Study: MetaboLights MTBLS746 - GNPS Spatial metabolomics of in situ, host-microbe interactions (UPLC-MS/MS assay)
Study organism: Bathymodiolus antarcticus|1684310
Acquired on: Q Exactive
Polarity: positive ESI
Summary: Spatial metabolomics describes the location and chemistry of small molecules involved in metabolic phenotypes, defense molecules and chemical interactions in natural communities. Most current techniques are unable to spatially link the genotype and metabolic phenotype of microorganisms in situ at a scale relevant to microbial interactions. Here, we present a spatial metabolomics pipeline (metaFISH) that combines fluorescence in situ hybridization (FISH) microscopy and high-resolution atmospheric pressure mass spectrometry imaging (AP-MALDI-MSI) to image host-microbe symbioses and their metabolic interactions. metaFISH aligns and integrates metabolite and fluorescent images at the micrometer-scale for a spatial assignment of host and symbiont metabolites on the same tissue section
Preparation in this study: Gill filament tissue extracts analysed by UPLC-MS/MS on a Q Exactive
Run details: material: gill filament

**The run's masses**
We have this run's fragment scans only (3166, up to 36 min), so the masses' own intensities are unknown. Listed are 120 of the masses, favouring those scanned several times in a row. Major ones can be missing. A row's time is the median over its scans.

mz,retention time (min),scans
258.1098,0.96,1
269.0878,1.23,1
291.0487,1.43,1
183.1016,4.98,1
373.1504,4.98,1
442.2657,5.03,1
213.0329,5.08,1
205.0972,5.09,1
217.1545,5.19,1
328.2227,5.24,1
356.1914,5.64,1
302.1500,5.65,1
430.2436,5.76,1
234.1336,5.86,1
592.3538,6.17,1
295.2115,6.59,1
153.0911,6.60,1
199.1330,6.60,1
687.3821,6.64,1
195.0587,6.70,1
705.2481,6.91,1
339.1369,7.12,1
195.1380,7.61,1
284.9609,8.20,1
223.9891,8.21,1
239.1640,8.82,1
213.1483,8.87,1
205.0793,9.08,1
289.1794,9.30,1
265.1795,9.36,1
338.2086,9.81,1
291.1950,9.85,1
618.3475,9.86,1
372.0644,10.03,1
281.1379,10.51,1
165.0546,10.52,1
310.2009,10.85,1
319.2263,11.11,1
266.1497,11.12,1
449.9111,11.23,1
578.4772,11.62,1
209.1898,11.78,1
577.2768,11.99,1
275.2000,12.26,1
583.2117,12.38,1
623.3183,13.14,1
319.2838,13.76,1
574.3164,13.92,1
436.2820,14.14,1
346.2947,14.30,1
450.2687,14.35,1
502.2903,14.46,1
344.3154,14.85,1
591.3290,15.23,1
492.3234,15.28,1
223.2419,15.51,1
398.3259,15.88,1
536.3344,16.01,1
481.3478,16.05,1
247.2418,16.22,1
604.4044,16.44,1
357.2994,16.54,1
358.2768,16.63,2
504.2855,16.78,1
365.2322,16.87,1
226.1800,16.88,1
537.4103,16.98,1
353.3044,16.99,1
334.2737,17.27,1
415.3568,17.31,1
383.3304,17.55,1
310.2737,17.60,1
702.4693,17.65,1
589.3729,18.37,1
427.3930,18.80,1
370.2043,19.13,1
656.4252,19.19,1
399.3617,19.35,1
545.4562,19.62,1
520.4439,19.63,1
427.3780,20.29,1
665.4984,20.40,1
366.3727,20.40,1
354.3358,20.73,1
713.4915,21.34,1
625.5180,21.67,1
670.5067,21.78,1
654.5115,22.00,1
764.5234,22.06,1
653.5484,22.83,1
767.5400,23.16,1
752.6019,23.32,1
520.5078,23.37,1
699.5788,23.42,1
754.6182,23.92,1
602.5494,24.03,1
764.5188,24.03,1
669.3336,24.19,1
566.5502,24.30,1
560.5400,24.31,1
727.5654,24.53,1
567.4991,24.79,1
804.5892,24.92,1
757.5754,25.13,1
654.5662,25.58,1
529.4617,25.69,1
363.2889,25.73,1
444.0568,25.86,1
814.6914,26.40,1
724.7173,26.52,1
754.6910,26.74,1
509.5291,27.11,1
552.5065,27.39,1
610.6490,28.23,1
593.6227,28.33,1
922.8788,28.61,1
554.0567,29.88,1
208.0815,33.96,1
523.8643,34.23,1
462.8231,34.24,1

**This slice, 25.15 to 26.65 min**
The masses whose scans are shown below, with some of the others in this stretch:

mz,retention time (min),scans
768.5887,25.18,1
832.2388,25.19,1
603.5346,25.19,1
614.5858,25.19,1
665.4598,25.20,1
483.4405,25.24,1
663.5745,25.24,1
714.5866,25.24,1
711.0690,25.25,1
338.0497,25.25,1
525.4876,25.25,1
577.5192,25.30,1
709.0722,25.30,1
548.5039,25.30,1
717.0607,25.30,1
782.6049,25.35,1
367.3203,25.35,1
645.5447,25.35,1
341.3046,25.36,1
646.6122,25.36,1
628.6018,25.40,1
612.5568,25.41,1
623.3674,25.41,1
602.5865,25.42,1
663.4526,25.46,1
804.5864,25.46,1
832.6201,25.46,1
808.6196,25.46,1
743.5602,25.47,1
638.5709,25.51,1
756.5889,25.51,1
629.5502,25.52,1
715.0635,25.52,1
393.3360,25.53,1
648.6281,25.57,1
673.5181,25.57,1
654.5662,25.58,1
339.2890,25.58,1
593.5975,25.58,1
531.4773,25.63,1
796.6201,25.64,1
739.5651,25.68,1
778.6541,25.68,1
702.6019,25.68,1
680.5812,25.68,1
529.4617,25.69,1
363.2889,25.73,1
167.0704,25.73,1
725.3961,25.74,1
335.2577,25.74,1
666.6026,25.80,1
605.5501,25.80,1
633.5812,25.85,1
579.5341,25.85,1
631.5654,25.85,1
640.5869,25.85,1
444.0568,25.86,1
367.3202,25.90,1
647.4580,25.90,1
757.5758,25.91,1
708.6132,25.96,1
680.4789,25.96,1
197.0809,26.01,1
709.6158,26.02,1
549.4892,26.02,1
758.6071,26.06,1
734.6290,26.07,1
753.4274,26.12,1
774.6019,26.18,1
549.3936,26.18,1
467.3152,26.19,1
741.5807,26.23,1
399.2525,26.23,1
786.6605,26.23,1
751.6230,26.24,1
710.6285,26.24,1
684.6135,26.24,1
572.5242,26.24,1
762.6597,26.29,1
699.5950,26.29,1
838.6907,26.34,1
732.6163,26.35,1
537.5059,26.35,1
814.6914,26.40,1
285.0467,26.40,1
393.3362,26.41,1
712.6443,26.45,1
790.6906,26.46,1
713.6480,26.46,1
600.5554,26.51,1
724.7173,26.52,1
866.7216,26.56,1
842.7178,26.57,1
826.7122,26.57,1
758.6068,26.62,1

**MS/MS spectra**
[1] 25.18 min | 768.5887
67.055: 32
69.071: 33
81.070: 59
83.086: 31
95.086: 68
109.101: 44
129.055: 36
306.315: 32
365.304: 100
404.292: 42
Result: Tentative composition C44H83NO7P+.
Fragment ions:
  m/z 67.055 C5H7+
  m/z 69.071 C5H9+
  m/z 81.070 C6H9+
  m/z 83.086 C6H11+
  m/z 95.086 C7H11+
  m/z 109.101 C8H13+
  m/z 129.055 C6H9O3+
  m/z 404.292 C25H40O4+•

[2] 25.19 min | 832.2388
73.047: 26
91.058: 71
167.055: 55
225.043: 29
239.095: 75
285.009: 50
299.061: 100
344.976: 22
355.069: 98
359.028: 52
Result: Reads as siloxane background ion.

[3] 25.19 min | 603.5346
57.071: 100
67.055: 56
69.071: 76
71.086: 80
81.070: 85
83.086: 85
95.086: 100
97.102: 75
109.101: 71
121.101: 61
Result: C39H71O4+; most likely C39H72O5 as [M+H-H2O]+. No structure assigned. Class: Glycerolipids.
Fragment ions:
  m/z 57.071 C4H9+
  m/z 67.055 C5H7+
  m/z 69.071 C5H9+
  m/z 71.086 C5H11+
  m/z 81.070 C6H9+
  m/z 83.086 C6H11+
  m/z 95.086 C7H11+
  m/z 97.102 C7H13+
  m/z 109.101 C8H13+
  m/z 121.101 C9H13+

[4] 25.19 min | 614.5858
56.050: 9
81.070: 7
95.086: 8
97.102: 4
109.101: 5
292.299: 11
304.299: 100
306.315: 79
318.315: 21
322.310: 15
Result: Fragments with one fitting formula: 109.101 C8H13+, 95.086 C7H11+, 81.070 C6H9+.

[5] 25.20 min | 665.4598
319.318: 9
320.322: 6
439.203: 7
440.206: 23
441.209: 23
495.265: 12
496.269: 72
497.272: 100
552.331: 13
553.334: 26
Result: Tentative composition C42H64O4P+. What was isolated is the M+2 isotope of that ion.

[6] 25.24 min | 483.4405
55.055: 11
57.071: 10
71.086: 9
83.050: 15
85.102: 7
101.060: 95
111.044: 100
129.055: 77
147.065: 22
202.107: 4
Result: C30H59O4+; most likely C30H58O4 as [M+H]+. No structure assigned. Class: Fatty Acyls.
Fragment ions:
  m/z 55.055 C4H7+
  m/z 57.071 C4H9+
  m/z 71.086 C5H11+
  m/z 83.050 C5H7O+
  m/z 85.102 C6H13+
  m/z 101.060 C5H9O2+
  m/z 111.044 C6H7O2+
  m/z 129.055 C6H9O3+
  m/z 147.065 C6H11O4+
Possible structures for C30H58O4 [M+H]+ (probability):
  6-oxo-6-tetracosoxyhexanoic acid, CCCCCCCCCCCCCCCCCCCCCCCCOC(=O)CCCCC(=O)O (8%)
  didodecyl hexanedioate, CCCCCCCCCCCCOC(=O)CCCCC(=O)OCCCCCCCCCCCC (6%)
  6-O-tridecyl 1-O-undecyl hexanedioate, CCCCCCCCCCCCCOC(=O)CCCCC(=O)OCCCCCCCCCCC (4%)
  something else (82%)

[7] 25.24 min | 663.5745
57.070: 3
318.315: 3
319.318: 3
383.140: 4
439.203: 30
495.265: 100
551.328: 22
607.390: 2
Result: Tentative composition C41H76NO5+. What was isolated is the M+1 isotope of that ion.

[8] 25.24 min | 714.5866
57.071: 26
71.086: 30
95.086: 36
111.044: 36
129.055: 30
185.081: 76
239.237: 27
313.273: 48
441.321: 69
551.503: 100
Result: Tentative composition C41H80NO8+.
Fragment ions:
  m/z 57.071 C4H9+
  m/z 71.086 C5H11+
  m/z 95.086 C7H11+
  m/z 111.044 C6H7O2+
  m/z 129.055 C6H9O3+
  m/z 185.081 C9H13O4+
  m/z 239.237 C16H31O+
  m/z 441.321 C25H45O6+
  m/z 551.503 C35H67O4+ (loss of C6H13NO4)

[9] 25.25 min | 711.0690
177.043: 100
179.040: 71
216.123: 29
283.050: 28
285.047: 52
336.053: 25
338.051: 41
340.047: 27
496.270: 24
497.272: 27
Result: Not annotated.

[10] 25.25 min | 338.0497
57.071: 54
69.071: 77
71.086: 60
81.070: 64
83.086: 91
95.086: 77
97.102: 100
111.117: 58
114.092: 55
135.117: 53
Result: Fragments with one fitting formula: 135.117 C10H15+, 114.092 C6H12NO+, 111.117 C8H15+, 97.102 C7H13+, 95.086 C7H11+, 83.086 C6H11+, 81.070 C6H9+, 71.086 C5H11+, 69.071 C5H9+. Candidate ion formulas, none certain: C17H15Cl2FNO+, score 0.28.

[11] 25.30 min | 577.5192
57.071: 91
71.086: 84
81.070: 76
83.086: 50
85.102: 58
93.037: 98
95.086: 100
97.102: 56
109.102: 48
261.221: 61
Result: Tentative composition C37H69O4+. Class: Glycerolipids.
Fragment ions:
  m/z 57.071 C4H9+
  m/z 71.086 C5H11+
  m/z 81.070 C6H9+
  m/z 83.086 C6H11+
  m/z 85.102 C6H13+
  m/z 95.086 C7H11+
  m/z 97.102 C7H13+
  m/z 109.102 C8H13+
  m/z 261.221 C18H29O+

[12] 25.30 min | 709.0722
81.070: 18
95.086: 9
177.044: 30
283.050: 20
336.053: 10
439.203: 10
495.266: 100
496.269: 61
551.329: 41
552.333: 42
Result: Fragments with one fitting formula: 95.086 C7H11+, 81.070 C6H9+.

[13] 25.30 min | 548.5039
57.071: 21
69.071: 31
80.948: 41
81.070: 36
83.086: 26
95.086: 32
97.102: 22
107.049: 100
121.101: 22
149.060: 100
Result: Likely Irganox 1076, CCCCCCCCCCCCCCCCCCOC(=O)CCc1cc(C(C)(C)C)c(O)c(C(C)(C)C)c1 or a close isomer (C35H62O3, [M+NH4]+). Class: Fatty Acyls. A better scan would help confirm this.
Fragment ions:
  m/z 57.071 C4H9+
  m/z 69.071 C5H9+
  m/z 81.070 C6H9+
  m/z 83.086 C6H11+
  m/z 95.086 C7H11+
  m/z 97.102 C7H13+
  m/z 107.049 C7H7O+
  m/z 121.101 C9H13+
  m/z 149.060 C9H9O2+

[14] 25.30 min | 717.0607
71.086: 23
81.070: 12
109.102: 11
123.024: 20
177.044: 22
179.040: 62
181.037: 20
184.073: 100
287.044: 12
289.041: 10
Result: Fragments with one fitting formula: 109.102 C8H13+, 81.070 C6H9+.

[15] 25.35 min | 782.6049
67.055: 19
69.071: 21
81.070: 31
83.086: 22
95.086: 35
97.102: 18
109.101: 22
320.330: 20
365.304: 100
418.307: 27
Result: Composition C45H85NO7P+; not identified further. Class: Glycerophospholipids.
Fragment ions:
  m/z 67.055 C5H7+
  m/z 69.071 C5H9+
  m/z 81.070 C6H9+
  m/z 83.086 C6H11+
  m/z 95.086 C7H11+
  m/z 97.102 C7H13+
  m/z 109.101 C8H13+

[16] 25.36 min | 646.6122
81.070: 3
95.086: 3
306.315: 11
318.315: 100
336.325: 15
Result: Composition C42H80NO3+; not identified further.

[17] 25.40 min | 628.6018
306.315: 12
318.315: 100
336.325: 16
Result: Composition C42H78NO2+; not identified further.

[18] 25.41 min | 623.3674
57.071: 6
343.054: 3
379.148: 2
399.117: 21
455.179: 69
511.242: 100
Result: Candidate ion formulas, none certain: C48H47+, score 0.13.

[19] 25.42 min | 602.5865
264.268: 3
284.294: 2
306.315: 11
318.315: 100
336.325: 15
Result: Composition C40H76NO2+; not identified further.

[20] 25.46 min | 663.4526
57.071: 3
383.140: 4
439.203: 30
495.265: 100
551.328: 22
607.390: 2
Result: [M+H]+ of C42H63O4P, probably Tris(2,4-di-tert-butylphenyl)phosphate, CC(C)(C)c1ccc(OP(=O)(Oc2ccc(C(C)(C)C)cc2C(C)(C)C)Oc2ccc(C(C)(C)C)cc2C(C)(C)C)c(C(C)(C)C)c1.

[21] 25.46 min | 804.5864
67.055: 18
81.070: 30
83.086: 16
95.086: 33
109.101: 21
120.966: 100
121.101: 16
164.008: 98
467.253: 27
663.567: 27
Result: Tentative composition C45H84NNaO7P+. Class: Glycerophospholipids.
Fragment ions:
  m/z 67.055 C5H7+
  m/z 81.070 C6H9+
  m/z 83.086 C6H11+
  m/z 95.086 C7H11+
  m/z 109.101 C8H13+
  m/z 121.101 C9H13+
  m/z 164.008 C2H8NNaO4P+

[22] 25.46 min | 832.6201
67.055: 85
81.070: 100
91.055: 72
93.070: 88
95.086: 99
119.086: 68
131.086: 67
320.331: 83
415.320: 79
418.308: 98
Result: Tentative composition C49H87NO7P+.
Fragment ions:
  m/z 67.055 C5H7+
  m/z 81.070 C6H9+
  m/z 91.055 C7H7+
  m/z 93.070 C7H9+
  m/z 95.086 C7H11+
  m/z 119.086 C9H11+
  m/z 131.086 C10H11+
  m/z 418.308 C26H42O4+•

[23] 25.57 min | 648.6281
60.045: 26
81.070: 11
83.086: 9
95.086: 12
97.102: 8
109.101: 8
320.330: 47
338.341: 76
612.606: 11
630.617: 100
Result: Composition C42H82NO3+; not identified further.

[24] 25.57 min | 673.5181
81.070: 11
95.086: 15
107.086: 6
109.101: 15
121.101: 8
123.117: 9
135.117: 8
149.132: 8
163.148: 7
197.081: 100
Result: Candidate ion formulas, none certain: C45H69O4+, score 0.81. If right, neutral C45H68O4, [M+H]+. If C45H69O4+: assigned ions: 197.081 C10H13O4+, 163.148 C12H19+, 149.132 C11H17+, 135.117 C10H15+, 123.117 C9H15+, 121.101 C9H13+, 109.101 C8H13+, 107.086 C8H11+, 95.086 C7H11+, 81.070 C6H9+.

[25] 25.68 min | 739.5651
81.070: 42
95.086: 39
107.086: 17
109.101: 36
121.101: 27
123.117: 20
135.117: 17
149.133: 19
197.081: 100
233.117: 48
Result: Candidate ion formulas, none certain: C50H75O4+, score 0.62. If right, neutral C50H74O4, [M+H]+. If C50H75O4+: peaks explained: 233.117 C14H17O3+, 197.081 C10H13O4+, 149.133 C11H17+, 135.117 C10H15+, 123.117 C9H15+, 121.101 C9H13+, 109.101 C8H13+, 107.086 C8H11+, 95.086 C7H11+, 81.070 C6H9+.

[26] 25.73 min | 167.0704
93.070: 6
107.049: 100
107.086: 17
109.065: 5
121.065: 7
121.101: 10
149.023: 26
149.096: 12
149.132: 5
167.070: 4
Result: Tentatively methyl 4-hydroxyphenylacetate, COC(=O)Cc1ccc(O)cc1 or a related isomer (C9H10O3, [M+H]+).
Fragment ions:
  m/z 93.070 C7H9+ (loss of C2H2O3)
  m/z 107.049 C7H7O+ (loss of C2H4O2)
  m/z 109.065 C7H9O+ (loss of C2H2O2)
  m/z 121.065 C8H9O+ (loss of CH2O2)
  m/z 167.070 C9H11O3+ precursor
Possible structures for C9H10O3 [M+H]+ (probability):
  methyl 4-hydroxyphenylacetate, COC(=O)Cc1ccc(O)cc1 (33%)
  3-(4-hydroxyphenyl)propionic acid, O=C(O)CCc1ccc(O)cc1 (5%)
  something else (62%)

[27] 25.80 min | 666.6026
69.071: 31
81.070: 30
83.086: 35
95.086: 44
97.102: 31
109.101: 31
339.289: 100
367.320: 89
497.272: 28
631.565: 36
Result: DG 18:1_20:1, C41H76O5, [M+NH4]+; diacylglycerol by its class-specific fragments.
Fragment ions:
  m/z 69.071 C5H9+
  m/z 81.070 C6H9+
  m/z 83.086 C6H11+
  m/z 95.086 C7H11+
  m/z 97.102 C7H13+
  m/z 109.101 C8H13+

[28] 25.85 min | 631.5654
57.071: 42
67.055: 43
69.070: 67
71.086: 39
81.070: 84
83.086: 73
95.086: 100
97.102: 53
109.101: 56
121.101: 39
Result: Appears at about the same time as scan 27, and together they fit one molecule, C41H76O5, as [M+NH4]+ there and [M+H-H2O]+ here. That would make the ion C41H75O4+.
Fragment ions:
  m/z 57.071 C4H9+
  m/z 67.055 C5H7+
  m/z 69.070 C5H9+
  m/z 71.086 C5H11+
  m/z 81.070 C6H9+
  m/z 83.086 C6H11+
  m/z 95.086 C7H11+
  m/z 97.102 C7H13+
  m/z 109.101 C8H13+
  m/z 121.101 C9H13+

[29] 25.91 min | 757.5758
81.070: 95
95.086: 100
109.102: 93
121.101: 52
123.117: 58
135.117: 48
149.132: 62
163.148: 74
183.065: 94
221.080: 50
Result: Candidate ion formulas, none certain: C50H77O5+, score 0.62. If right, neutral C50H76O5, [M+H]+. If C50H77O5+: fragment formulas: 221.080 C12H13O4+, 183.065 C9H11O4+, 163.148 C12H19+, 149.132 C11H17+, 135.117 C10H15+, 123.117 C9H15+, 121.101 C9H13+, 109.102 C8H13+, 95.086 C7H11+, 81.070 C6H9+.

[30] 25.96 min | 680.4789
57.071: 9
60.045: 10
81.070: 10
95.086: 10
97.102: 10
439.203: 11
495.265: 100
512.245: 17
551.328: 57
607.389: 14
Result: Tentative composition C42H67NO4P+. This ion alone may not settle the call.
Fragment ions:
  m/z 57.071 C4H9+
  m/z 81.070 C6H9+
  m/z 95.086 C7H11+
  m/z 97.102 C7H13+
  m/z 439.203 C26H32O4P+
  m/z 495.265 C30H40O4P+ (loss of C12H27N)
  m/z 551.328 C34H48O4P+ (loss of C8H19N)

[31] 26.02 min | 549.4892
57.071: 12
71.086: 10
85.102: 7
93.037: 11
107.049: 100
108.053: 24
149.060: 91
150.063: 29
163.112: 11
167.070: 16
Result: Fragments with one fitting formula: 163.112 C11H15O+, 107.049 C7H7O+, 85.102 C6H13+, 71.086 C5H11+.

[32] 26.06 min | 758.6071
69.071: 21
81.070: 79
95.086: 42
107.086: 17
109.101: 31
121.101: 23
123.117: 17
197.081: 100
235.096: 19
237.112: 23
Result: Candidate ion formulas, none certain: C50H80NO4+, score 0.57. If C50H80NO4+: fragment formulas: 237.112 C13H17O4+, 235.096 C13H15O4+, 197.081 C10H13O4+, 123.117 C9H15+, 121.101 C9H13+, 109.101 C8H13+, 107.086 C8H11+, 95.086 C7H11+, 81.070 C6H9+, 69.071 C5H9+.

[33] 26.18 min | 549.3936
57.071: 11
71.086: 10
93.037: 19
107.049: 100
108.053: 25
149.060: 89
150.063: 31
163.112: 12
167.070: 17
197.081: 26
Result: Fragments with one fitting formula: 163.112 C11H15O+, 107.049 C7H7O+, 71.086 C5H11+.

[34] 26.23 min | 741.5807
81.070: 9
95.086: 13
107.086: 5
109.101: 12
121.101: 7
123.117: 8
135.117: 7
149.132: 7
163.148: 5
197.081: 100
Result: Candidate ion formulas, none certain: C50H77O4+, score 0.64. If right, neutral C50H76O4, [M+H]+. If C50H77O4+: assigned ions: 197.081 C10H13O4+, 163.148 C12H19+, 149.132 C11H17+, 135.117 C10H15+, 123.117 C9H15+, 121.101 C9H13+, 109.101 C8H13+, 107.086 C8H11+, 95.086 C7H11+, 81.070 C6H9+.

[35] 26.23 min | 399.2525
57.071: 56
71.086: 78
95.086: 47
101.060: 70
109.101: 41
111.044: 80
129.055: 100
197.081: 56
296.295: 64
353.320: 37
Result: Tentative composition C25H35O4+.
Fragment ions:
  m/z 57.071 C4H9+
  m/z 71.086 C5H11+
  m/z 95.086 C7H11+
  m/z 101.060 C5H9O2+
  m/z 109.101 C8H13+
  m/z 111.044 C6H7O2+
  m/z 129.055 C6H9O3+
  m/z 197.081 C10H13O4+

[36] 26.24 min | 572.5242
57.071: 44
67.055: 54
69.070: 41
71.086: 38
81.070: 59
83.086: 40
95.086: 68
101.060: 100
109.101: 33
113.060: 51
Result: Tentative composition C34H70NO5+.
Fragment ions:
  m/z 57.071 C4H9+
  m/z 67.055 C5H7+
  m/z 69.070 C5H9+
  m/z 71.086 C5H11+
  m/z 81.070 C6H9+
  m/z 83.086 C6H11+
  m/z 95.086 C7H11+
  m/z 101.060 C5H9O2+
  m/z 109.101 C8H13+
  m/z 113.060 C6H9O2+

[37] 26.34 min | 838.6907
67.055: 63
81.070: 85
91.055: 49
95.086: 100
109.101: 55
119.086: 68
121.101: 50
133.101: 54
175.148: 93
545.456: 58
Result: Lipid: TG 50:7 (C53H88O6, [M+NH4]+).
Fragment ions:
  m/z 67.055 C5H7+
  m/z 81.070 C6H9+
  m/z 91.055 C7H7+
  m/z 95.086 C7H11+
  m/z 109.101 C8H13+
  m/z 119.086 C9H11+
  m/z 121.101 C9H13+
  m/z 133.101 C10H13+
  m/z 175.148 C13H19+
  m/z 545.456 C35H61O4+

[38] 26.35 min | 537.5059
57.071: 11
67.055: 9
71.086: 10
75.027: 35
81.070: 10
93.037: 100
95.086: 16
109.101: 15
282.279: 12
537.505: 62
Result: Fragments with one fitting formula: 109.101 C8H13+, 95.086 C7H11+, 81.070 C6H9+, 71.086 C5H11+, 67.055 C5H7+. Candidate ion formulas, none certain: C35H69OS+, score 0.48.

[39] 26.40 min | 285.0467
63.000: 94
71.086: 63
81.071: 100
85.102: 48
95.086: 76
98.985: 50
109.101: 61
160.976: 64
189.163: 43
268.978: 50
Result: Fragments with one fitting formula: 81.071 C6H9+, 71.086 C5H11+.

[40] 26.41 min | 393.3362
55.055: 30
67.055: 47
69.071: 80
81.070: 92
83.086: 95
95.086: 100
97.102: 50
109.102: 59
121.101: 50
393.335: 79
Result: Tentatively the lipid MG 22:2 (C25H46O4, [M+H-H2O]+).
Fragment ions:
  m/z 55.055 C4H7+
  m/z 67.055 C5H7+
  m/z 69.071 C5H9+
  m/z 81.070 C6H9+
  m/z 83.086 C6H11+
  m/z 95.086 C7H11+
  m/z 97.102 C7H13+
  m/z 109.102 C8H13+
  m/z 121.101 C9H13+
  m/z 393.335 C25H45O3+ precursor

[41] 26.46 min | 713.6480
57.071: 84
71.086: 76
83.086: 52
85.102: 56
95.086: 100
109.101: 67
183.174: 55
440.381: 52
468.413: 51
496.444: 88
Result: Tentative composition C43H86NO6+.

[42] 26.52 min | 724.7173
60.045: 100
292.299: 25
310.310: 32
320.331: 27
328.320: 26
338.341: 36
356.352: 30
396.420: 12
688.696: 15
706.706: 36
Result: C46H94NO4+; most likely C46H93NO4 as [M+H]+. No structure assigned.

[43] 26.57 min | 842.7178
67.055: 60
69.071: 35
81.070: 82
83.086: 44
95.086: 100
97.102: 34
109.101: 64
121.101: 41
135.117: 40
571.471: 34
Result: Fragments with one fitting formula: 135.117 C10H15+, 121.101 C9H13+, 109.101 C8H13+, 97.102 C7H13+, 95.086 C7H11+, 83.086 C6H11+, 81.070 C6H9+.

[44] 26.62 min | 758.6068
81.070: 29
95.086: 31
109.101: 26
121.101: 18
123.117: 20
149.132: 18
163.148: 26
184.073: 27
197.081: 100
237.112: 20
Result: Fragments with one fitting formula: 163.148 C12H19+, 149.132 C11H17+, 123.117 C9H15+, 121.101 C9H13+, 109.101 C8H13+, 95.086 C7H11+, 81.070 C6H9+.

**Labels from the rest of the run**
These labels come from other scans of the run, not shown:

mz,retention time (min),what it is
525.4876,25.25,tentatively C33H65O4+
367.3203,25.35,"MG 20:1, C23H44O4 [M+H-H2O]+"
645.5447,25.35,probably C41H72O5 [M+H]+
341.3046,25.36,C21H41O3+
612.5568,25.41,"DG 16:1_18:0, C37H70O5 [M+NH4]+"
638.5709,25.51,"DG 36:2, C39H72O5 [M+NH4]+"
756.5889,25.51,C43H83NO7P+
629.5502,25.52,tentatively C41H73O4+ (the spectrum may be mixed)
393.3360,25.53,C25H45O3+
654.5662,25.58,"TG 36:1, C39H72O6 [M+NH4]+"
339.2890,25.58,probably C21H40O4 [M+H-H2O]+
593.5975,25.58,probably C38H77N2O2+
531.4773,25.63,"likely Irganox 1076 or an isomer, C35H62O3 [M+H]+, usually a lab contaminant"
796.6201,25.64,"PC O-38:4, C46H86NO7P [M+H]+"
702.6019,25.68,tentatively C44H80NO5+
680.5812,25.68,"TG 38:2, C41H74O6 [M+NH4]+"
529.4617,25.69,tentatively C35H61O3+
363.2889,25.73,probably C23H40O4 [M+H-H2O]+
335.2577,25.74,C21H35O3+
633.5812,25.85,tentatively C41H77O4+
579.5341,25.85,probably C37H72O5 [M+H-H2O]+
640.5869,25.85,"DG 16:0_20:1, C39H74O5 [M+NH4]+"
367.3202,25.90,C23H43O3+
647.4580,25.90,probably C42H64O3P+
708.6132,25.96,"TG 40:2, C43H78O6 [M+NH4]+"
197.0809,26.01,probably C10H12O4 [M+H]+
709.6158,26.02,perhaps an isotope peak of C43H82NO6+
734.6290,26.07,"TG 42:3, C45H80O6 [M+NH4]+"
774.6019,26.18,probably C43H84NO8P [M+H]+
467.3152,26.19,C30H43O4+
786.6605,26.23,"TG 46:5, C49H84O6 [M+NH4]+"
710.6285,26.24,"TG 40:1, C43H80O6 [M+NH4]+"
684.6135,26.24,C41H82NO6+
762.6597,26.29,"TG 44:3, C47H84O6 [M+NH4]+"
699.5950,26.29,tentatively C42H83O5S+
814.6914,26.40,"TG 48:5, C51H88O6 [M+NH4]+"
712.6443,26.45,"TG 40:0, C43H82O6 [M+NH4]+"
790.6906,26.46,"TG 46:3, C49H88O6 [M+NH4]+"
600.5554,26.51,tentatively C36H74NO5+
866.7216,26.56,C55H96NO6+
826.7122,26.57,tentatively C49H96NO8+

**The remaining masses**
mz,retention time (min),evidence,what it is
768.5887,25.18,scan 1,tentatively C44H83NO7P+
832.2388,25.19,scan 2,probably a siloxane background ion
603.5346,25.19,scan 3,probably C39H72O5 [M+H-H2O]+
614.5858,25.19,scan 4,unlabelled
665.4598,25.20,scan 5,perhaps an isotope peak of C42H64O4P+
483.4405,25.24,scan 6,probably C30H58O4 [M+H]+
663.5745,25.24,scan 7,perhaps an isotope peak of C41H76NO5+
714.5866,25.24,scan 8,tentatively C41H80NO8+
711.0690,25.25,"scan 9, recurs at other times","unlabelled (perhaps background, or a peak's tail)"
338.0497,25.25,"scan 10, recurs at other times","unlabelled (perhaps background, or a peak's tail)"
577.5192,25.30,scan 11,tentatively C37H69O4+
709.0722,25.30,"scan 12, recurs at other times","unlabelled (perhaps background, or a peak's tail)"
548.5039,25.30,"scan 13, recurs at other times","likely Irganox 1076 or an isomer, C35H62O3 [M+NH4]+, usually a lab contaminant (perhaps background, or a peak's tail)"
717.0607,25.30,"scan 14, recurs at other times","unlabelled (perhaps background, or a peak's tail)"
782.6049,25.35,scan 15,C45H85NO7P+
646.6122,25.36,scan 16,probably C42H80NO3+
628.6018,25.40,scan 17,probably C42H78NO2+
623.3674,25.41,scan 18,unlabelled
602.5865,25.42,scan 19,probably C40H76NO2+
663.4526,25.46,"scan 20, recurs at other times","likely Tris(2,4-di-tert-butylphenyl)phosphate, C42H63O4P [M+H]+, usually a lab contaminant (perhaps background, or a peak's tail)"
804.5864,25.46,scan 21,tentatively C45H84NNaO7P+
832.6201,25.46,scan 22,tentatively C49H87NO7P+
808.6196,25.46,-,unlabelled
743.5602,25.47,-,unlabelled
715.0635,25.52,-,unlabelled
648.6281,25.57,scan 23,probably C42H82NO3+
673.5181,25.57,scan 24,unlabelled
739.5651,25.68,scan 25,unlabelled
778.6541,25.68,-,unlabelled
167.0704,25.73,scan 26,"tentatively methyl 4-hydroxyphenylacetate or an isomer, C9H10O3 [M+H]+"
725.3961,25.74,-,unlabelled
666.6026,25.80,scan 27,"DG 18:1_20:1, C41H76O5 [M+NH4]+"
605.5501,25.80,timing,probably [M+H-H2O]+ of the molecule that gives 640.5869 (DG 16:0_20:1)
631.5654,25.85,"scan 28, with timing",probably [M+H-H2O]+ of the molecule that gives 666.6026 (DG 18:1_20:1)
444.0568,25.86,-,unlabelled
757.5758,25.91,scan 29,unlabelled
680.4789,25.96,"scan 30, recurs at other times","tentatively C42H67NO4P+ (perhaps background, or a peak's tail)"
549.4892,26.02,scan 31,unlabelled
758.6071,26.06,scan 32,unlabelled
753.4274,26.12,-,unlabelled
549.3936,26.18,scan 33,unlabelled
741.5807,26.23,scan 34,unlabelled
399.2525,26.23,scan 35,tentatively C25H35O4+
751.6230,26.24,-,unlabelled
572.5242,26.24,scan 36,tentatively C34H70NO5+
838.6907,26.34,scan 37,"TG 50:7, C53H88O6 [M+NH4]+"
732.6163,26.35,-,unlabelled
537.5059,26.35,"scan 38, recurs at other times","unlabelled (perhaps background, or a peak's tail)"
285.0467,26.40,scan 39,unlabelled
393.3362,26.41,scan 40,"tentatively MG 22:2, C25H46O4 [M+H-H2O]+"
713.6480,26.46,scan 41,perhaps an isotope peak of C43H86NO6+
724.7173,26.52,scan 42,probably C46H93NO4 [M+H]+
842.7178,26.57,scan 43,unlabelled
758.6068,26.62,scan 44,unlabelled

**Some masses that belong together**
- At 25.80 min, 2 masses probably come from one molecule, DG 18:1_20:1 (C41H76O5): 666.6026 [M+NH4]+ and 631.5654 [M+H-H2O]+.
- At 25.85 min, 2 masses probably come from one molecule, DG 16:0_20:1 (C39H74O5): 640.5869 [M+NH4]+ and 605.5501 [M+H-H2O]+.